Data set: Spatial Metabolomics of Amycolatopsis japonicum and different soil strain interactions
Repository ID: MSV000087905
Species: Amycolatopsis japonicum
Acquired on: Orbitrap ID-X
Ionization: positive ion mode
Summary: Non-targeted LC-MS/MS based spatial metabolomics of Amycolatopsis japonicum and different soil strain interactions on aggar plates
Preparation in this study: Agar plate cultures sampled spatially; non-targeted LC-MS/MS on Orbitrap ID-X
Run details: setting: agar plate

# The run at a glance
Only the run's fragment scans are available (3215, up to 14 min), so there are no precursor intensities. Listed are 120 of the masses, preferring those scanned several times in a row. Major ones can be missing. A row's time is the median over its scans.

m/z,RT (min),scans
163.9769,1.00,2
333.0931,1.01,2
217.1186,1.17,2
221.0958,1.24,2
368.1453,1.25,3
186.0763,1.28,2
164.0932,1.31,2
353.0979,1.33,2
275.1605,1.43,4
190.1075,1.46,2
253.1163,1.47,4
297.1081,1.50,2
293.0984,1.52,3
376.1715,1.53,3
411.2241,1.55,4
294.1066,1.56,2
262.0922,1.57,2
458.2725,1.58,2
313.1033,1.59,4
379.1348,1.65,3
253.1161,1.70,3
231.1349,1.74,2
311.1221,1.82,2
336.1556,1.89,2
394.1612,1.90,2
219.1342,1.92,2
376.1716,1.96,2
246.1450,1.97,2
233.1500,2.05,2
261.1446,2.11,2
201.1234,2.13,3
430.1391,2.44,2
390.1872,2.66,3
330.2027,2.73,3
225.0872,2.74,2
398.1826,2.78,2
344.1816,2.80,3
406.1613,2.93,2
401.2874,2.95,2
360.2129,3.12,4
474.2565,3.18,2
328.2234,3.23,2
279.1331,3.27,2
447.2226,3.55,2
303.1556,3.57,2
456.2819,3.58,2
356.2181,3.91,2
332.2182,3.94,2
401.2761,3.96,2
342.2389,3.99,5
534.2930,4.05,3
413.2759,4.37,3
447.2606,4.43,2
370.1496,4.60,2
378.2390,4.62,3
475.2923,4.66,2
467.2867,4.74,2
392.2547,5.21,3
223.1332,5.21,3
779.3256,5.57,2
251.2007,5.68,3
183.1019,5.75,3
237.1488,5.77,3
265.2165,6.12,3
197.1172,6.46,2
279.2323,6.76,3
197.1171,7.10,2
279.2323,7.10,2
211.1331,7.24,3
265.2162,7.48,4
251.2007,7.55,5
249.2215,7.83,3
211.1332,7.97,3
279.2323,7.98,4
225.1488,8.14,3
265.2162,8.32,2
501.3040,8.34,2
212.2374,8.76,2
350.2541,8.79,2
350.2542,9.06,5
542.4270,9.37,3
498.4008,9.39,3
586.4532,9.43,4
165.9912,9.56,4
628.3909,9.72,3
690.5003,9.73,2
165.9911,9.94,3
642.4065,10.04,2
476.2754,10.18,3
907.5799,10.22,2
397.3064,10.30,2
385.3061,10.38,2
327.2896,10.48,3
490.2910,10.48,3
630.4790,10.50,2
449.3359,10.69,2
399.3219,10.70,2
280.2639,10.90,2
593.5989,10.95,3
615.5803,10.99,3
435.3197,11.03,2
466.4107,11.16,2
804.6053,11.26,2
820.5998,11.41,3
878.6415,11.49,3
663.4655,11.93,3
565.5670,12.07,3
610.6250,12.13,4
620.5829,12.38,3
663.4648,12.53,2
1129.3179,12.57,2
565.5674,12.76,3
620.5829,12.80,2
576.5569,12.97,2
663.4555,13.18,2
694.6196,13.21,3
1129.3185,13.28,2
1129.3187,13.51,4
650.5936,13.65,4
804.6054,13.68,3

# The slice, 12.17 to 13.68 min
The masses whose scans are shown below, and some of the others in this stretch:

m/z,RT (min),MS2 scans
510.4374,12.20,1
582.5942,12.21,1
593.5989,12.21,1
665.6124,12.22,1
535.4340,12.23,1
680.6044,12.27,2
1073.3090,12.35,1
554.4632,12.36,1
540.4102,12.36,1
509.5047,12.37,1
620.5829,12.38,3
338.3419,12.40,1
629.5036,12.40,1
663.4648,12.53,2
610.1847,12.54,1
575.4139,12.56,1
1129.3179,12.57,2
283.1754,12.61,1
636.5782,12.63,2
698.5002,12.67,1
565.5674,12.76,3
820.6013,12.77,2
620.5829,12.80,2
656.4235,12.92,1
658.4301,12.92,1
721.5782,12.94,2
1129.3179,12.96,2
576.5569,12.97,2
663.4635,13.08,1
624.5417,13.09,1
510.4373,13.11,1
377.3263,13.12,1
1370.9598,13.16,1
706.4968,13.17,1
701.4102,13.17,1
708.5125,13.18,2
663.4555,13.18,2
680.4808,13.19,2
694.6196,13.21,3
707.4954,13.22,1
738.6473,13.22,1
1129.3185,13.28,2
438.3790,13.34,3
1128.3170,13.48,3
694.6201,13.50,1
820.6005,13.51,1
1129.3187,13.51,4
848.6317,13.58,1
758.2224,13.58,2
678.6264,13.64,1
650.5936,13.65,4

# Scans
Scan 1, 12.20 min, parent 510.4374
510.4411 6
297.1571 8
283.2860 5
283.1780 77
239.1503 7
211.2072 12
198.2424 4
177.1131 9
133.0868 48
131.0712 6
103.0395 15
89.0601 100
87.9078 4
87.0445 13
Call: Ion C27H60NO7+, likely [M+NH4]+ of C27H56O7; structure open. This scan alone may not settle the call.
Ranked candidates for C27H56O7 [M+NH4]+:
  CCCCCCCCCCCCCCCOCCOCCOCCOCCOCCOCCO 41%
  something else 59%
Peak formulas, by exact mass:
  87.0445 = C4H7O2+
  103.0395 = C4H7O3+
  510.4411 = C27H60NO7+ (precursor)

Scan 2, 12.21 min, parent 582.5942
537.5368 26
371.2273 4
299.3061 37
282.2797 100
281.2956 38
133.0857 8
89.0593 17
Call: Best ion formula, uncertain: C36H76N3O2+.
Ranked candidates for C36H72N2O2 [M+NH4]+:
  N-[2-(hexadecanoylamino)ethyl]octadecanamide, CCCCCCCCCCCCCCCCCC(=O)NCCNC(=O)CCCCCCCCCCCCCCC 16%
  something else 84%
Peak formulas, by exact mass:
  281.2956 = C18H37N2+
  282.2797 = C18H36NO+
  299.3061 = C18H39N2O+
  537.5368 = C34H69N2O2+ (loss of C2H7N)

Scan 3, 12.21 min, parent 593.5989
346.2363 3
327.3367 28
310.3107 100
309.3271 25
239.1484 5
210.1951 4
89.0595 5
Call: Likely CCCCCCCCCCCCCCCCCC(=O)NCCNC(=O)CCCCCCCCCCCCCCCCC or a close isomer (C38H76N2O2, [M+H]+). Class: Fatty Acyls.
Peak formulas, by exact mass:
  309.3271 = C20H41N2+
  310.3107 = C20H40NO+
  327.3367 = C20H43N2O+

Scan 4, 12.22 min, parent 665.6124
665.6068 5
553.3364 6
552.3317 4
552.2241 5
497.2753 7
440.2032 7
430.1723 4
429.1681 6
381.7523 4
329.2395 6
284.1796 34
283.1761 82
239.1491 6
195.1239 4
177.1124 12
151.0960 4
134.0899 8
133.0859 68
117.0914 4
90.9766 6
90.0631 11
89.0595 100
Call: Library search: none. No confident formula. By mass alone: 133.0859 C6H13O3+, 89.0595 C4H9O2+.

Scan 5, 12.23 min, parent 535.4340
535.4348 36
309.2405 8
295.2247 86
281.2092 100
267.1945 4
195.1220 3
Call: Best ion formula, uncertain: C31H60NaO5+.
Peak formulas, by exact mass:
  267.1945 = C16H27O3+
  281.2092 = C15H30NaO3+
  295.2247 = C16H32NaO3+
  309.2405 = C17H34NaO3+
  535.4348 = C31H60NaO5+ (precursor)

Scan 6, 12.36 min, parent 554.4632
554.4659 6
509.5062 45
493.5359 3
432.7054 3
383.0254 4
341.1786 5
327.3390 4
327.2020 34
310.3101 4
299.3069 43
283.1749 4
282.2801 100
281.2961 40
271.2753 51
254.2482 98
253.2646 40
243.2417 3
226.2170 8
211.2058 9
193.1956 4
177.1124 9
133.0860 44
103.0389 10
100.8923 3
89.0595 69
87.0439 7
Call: Ion formula C29H64NO8+; adduct and structure open.
Peak formulas, by exact mass:
  87.0439 = C4H7O2+
  103.0389 = C4H7O3+
  193.1956 = C14H25+
  211.2058 = C14H27O+
  226.2170 = C14H28NO+
  254.2482 = C16H32NO+
  282.2801 = C18H36NO+
  327.2020 = C14H31O8+
  554.4659 = C29H64NO8+ (precursor)

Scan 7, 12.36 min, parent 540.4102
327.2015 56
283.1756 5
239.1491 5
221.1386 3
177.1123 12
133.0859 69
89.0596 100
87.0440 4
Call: Ion C27H58NO9+, likely [M+NH4]+ of C27H54O9; structure open. Class: Carboxylic acids and derivatives.
Ranked candidates for C27H54O9 [M+NH4]+:
  CCCCCCCCCCCCCOCCOCCOCCOCCOCCOCCOCC(=O)O 27%
  CCCCCCCCCCCCCOC(=O)COCCOCCOCCOCCOCCOCCO (in silico) 3%
  something else 70%
Peak formulas, by exact mass:
  89.0596 = C4H9O2+
  133.0859 = C6H13O3+
  177.1123 = C8H17O4+
  239.1491 = C10H23O6+
  283.1756 = C12H27O7+
  327.2015 = C14H31O8+

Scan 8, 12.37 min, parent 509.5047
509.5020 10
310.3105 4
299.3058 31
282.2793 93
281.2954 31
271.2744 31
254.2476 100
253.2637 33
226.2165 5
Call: Ion C32H65N2O2+, likely [M+H]+ of C32H64N2O2; structure open. Class: Fatty Acyls.
Ranked candidates for C32H64N2O2 [M+H]+:
  N-[2-(tetradecanoylamino)ethyl]hexadecanamide, CCCCCCCCCCCCCCCC(=O)NCCNC(=O)CCCCCCCCCCCCC 50%
  something else 50%
Peak formulas, by exact mass:
  226.2165 = C14H28NO+
  253.2637 = C16H33N2+
  254.2476 = C16H32NO+
  271.2744 = C16H35N2O+
  281.2954 = C18H37N2+
  282.2793 = C18H36NO+
  299.3058 = C18H39N2O+
  310.3105 = C20H40NO+
  509.5020 = C32H65N2O2+ (precursor)

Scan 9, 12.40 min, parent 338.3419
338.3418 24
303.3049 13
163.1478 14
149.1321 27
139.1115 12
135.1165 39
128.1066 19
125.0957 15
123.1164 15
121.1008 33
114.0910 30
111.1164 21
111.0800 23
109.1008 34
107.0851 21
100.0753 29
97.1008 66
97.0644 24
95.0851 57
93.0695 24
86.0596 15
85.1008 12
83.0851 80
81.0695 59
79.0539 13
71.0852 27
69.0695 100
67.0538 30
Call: C22H43NO, seen as [M+H]+: FA 22:1 amide. Belongs to fatty acid amide.
Peak formulas, by exact mass:
  67.0538 = C5H7+
  69.0695 = C5H9+
  71.0852 = C5H11+
  81.0695 = C6H9+
  83.0851 = C6H11+
  85.1008 = C6H13+
  86.0596 = C4H8NO+
  93.0695 = C7H9+
  95.0851 = C7H11+
  97.0644 = C6H9O+
  97.1008 = C7H13+
  100.0753 = C5H10NO+
  107.0851 = C8H11+
  109.1008 = C8H13+
  111.0800 = C7H11O+
  111.1164 = C8H15+
  114.0910 = C6H12NO+
  121.1008 = C9H13+
  123.1164 = C9H15+
  125.0957 = C8H13O+
  128.1066 = C7H14NO+
  135.1165 = C10H15+
  139.1115 = C9H15O+
  149.1321 = C11H17+
  163.1478 = C12H19+
  303.3049 = C22H39+ (loss of H2O + NH3)
  338.3418 = C22H44NO+ (precursor)

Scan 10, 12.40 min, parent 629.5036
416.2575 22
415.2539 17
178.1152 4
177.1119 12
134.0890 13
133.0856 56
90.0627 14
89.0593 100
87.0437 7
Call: Best ion formula, uncertain: C32H70NO10+. The selected precursor is its M+1 isotope peak.

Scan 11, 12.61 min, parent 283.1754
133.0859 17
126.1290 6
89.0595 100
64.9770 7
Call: Ion formula C12H27O7+; adduct and structure open. Class: Organooxygen compounds. May be an in-source fragment.
Peak formulas, by exact mass:
  89.0595 = C4H9O2+
  133.0859 = C6H13O3+

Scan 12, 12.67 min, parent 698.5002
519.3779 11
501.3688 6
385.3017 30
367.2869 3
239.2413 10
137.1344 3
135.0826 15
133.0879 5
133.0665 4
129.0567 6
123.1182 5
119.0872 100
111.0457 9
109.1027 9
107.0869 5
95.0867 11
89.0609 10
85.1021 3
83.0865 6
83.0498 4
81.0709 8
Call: Best ion formula, uncertain: C42H68NO7+. Much of the strong signal is not assigned to this ion.

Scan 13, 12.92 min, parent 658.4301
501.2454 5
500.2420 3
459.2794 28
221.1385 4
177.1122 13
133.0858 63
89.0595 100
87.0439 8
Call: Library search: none. Candidate ion formulas, none certain: C31H65NO11P+, score 0.14. By mass alone: 133.0858 C6H13O3+, 89.0595 C4H9O2+, 87.0439 C4H7O2+.

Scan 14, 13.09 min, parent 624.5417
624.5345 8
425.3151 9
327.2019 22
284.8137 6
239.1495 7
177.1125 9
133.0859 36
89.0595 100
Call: Ion C34H74NO8+, likely [M+NH4]+ of C34H70O8; structure open.
Ranked candidates for C34H70O8 [M+NH4]+:
  CCCCCCCCCCCCCCCCCCCCOCCOCCOCCOCCOCCOCCOCCO (in silico) 15%
  CC(C)CCCC(C)CCCC(C)CCCC(C)CCOCCOCCOCCOCCOCCOCCOCCO 12%
  something else 73%
Peak formulas, by exact mass:
  239.1495 = C10H23O6+
  327.2019 = C14H31O8+
  624.5345 = C34H74NO8+ (precursor)

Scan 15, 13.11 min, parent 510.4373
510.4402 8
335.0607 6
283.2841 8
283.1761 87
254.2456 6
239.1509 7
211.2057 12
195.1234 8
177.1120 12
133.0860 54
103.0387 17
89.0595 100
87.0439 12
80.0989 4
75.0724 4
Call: Ion C27H60NO7+, likely [M+NH4]+ of C27H56O7; structure open.
Ranked candidates for C27H56O7 [M+NH4]+:
  CCCCCCCCCCCCCCCOCCOCCOCCOCCOCCOCCO 36%
  CCCCCCCCCCCCCC(C)OCCOCCOCCOCCOCCOCCO (in silico) 7%
  something else 57%
Peak formulas, by exact mass:
  87.0439 = C4H7O2+
  103.0387 = C4H7O3+
  195.1234 = C8H19O5+
  211.2057 = C14H27O+
  283.1761 = C12H27O7+
  510.4402 = C27H60NO7+ (precursor)

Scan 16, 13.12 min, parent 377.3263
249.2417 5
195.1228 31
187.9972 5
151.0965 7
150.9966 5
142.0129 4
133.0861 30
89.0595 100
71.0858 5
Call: Ion C21H45O5+, likely [M+H]+ of C21H44O5; structure open. Class: Organooxygen compounds.
Ranked candidates for C21H44O5 [M+H]+:
  2-[2-[2-(2-tridecoxyethoxy)ethoxy]ethoxy]ethanol, CCCCCCCCCCCCCOCCOCCOCCOCCO 46%
  2-[2-[2-[2-(11-methyldodecoxy)ethoxy]ethoxy]ethoxy]ethanol, CC(C)CCCCCCCCCCOCCOCCOCCOCCO 3%
  something else 51%
Peak formulas, by exact mass:
  71.0858 = C5H11+
  151.0965 = C6H15O4+
  195.1228 = C8H19O5+

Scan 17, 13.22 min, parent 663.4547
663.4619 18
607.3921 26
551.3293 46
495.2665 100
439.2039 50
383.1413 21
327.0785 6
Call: Putatively Tris(2,4-di-tert-butylphenyl)phosphate (C42H63O4P, [M+H]+): CC(C)(C)c1cc(C(C)(C)C)ccc1OP(=O)(Oc1ccc(C(C)(C)C)cc1C(C)(C)C)Oc1ccc(C(C)(C)C)cc1C(C)(C)C Isomers are not excluded. Belongs to Organic acids and derivatives > Organic phosphoric acids and derivatives.
Peak formulas, by exact mass:
  383.1413 = C22H24O4P+
  439.2039 = C26H32O4P+
  495.2665 = C30H40O4P+
  551.3293 = C34H48O4P+
  607.3921 = C38H56O4P+ (loss of C4H8)

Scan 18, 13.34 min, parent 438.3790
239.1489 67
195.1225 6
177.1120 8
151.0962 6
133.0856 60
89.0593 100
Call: Ion C23H52NO6+, likely [M+NH4]+ of C23H48O6; structure open. Class: Organooxygen compounds.
Ranked candidates for C23H48O6 [M+NH4]+:
  2-[2-[2-[2-(2-tridecoxyethoxy)ethoxy]ethoxy]ethoxy]ethanol, CCCCCCCCCCCCCOCCOCCOCCOCCOCCO 13%
  CCCCCCCCCCCC(C)OCCOCCOCCOCCOCCO (in silico) 8%
  CCCCCCCC(CCCCC)OCCOCCOCCOCCOCCO 3%
  something else 76%
Peak formulas, by exact mass:
  151.0962 = C6H15O4+
  195.1225 = C8H19O5+
  239.1489 = C10H23O6+

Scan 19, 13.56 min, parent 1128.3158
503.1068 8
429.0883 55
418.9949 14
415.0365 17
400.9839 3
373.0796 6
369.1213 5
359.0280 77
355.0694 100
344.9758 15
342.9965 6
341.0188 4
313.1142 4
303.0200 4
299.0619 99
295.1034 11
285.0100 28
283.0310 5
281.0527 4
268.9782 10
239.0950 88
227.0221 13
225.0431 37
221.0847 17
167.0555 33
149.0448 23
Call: Likely siloxane background ion.

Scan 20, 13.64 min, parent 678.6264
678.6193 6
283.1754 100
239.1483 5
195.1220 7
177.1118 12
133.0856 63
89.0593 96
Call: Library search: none. No confident formula. By mass alone: 133.0856 C6H13O3+, 89.0593 C4H9O2+.

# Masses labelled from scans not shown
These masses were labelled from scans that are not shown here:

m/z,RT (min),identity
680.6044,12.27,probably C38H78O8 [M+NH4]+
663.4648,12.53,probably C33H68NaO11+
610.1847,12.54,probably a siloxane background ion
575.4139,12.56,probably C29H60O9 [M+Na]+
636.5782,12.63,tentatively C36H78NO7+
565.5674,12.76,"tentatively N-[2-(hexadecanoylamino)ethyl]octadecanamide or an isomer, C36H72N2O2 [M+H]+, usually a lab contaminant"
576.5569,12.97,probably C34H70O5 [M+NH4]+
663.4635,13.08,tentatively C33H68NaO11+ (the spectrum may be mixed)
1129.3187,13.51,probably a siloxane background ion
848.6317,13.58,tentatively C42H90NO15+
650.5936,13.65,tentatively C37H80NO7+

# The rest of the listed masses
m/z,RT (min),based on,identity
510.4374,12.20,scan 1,probably C27H56O7 [M+NH4]+
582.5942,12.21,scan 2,tentatively C36H76N3O2+
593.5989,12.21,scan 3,"likely CCCCCCCCCCCCCCCCCC(=O)NCCNC(=O)CCCCCCCCCCCCCCCCC or an isomer, C38H76N2O2 [M+H]+, usually a lab contaminant"
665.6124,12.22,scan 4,not assigned
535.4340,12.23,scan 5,tentatively C31H60NaO5+
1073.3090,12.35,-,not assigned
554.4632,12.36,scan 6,C29H64NO8+
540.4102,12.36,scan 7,probably C27H54O9 [M+NH4]+
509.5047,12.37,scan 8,probably C32H64N2O2 [M+H]+
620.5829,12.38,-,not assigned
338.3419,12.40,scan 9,"putatively FA 22:1 amide, C22H43NO [M+H]+, usually a lab contaminant"
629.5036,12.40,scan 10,perhaps an isotope peak of C32H70NO10+
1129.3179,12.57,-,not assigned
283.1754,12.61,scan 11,C12H27O7+
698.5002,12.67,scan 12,tentatively C42H68NO7+ (the spectrum may be mixed)
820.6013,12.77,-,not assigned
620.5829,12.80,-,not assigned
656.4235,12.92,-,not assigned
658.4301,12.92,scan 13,not assigned
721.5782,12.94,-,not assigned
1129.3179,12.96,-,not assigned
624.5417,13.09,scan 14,probably C34H70O8 [M+NH4]+
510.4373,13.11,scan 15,probably C27H56O7 [M+NH4]+
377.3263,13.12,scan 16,probably C21H44O5 [M+H]+
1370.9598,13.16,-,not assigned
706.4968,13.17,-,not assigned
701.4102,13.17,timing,"probably [M+K]+ of the molecule that gives 663.4555 (putatively Tris(2,4-di-tert-butylphenyl)phosphate), usually a lab contaminant"
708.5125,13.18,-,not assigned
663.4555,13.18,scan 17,"putatively Tris(2,4-di-tert-butylphenyl)phosphate, C42H63O4P [M+H]+, usually a lab contaminant"
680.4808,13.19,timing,"probably [M+NH4]+ of the molecule that gives 663.4555 (putatively Tris(2,4-di-tert-butylphenyl)phosphate), usually a lab contaminant"
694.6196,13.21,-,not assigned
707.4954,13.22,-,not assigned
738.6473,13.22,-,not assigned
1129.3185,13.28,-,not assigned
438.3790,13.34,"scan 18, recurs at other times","probably C23H48O6 [M+NH4]+ (perhaps background, or a peak's tail)"
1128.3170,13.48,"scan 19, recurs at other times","probably a siloxane background ion (perhaps background, or a peak's tail)"
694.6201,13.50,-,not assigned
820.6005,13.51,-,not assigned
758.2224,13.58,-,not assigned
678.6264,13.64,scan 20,not assigned

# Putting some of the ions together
- At 13.18 min, 3 masses probably come from one molecule, putatively Tris(2,4-di-tert-butylphenyl)phosphate (C42H63O4P), usually a lab contaminant: 663.4555 [M+H]+, 680.4808 [M+NH4]+ and 701.4102 [M+K]+.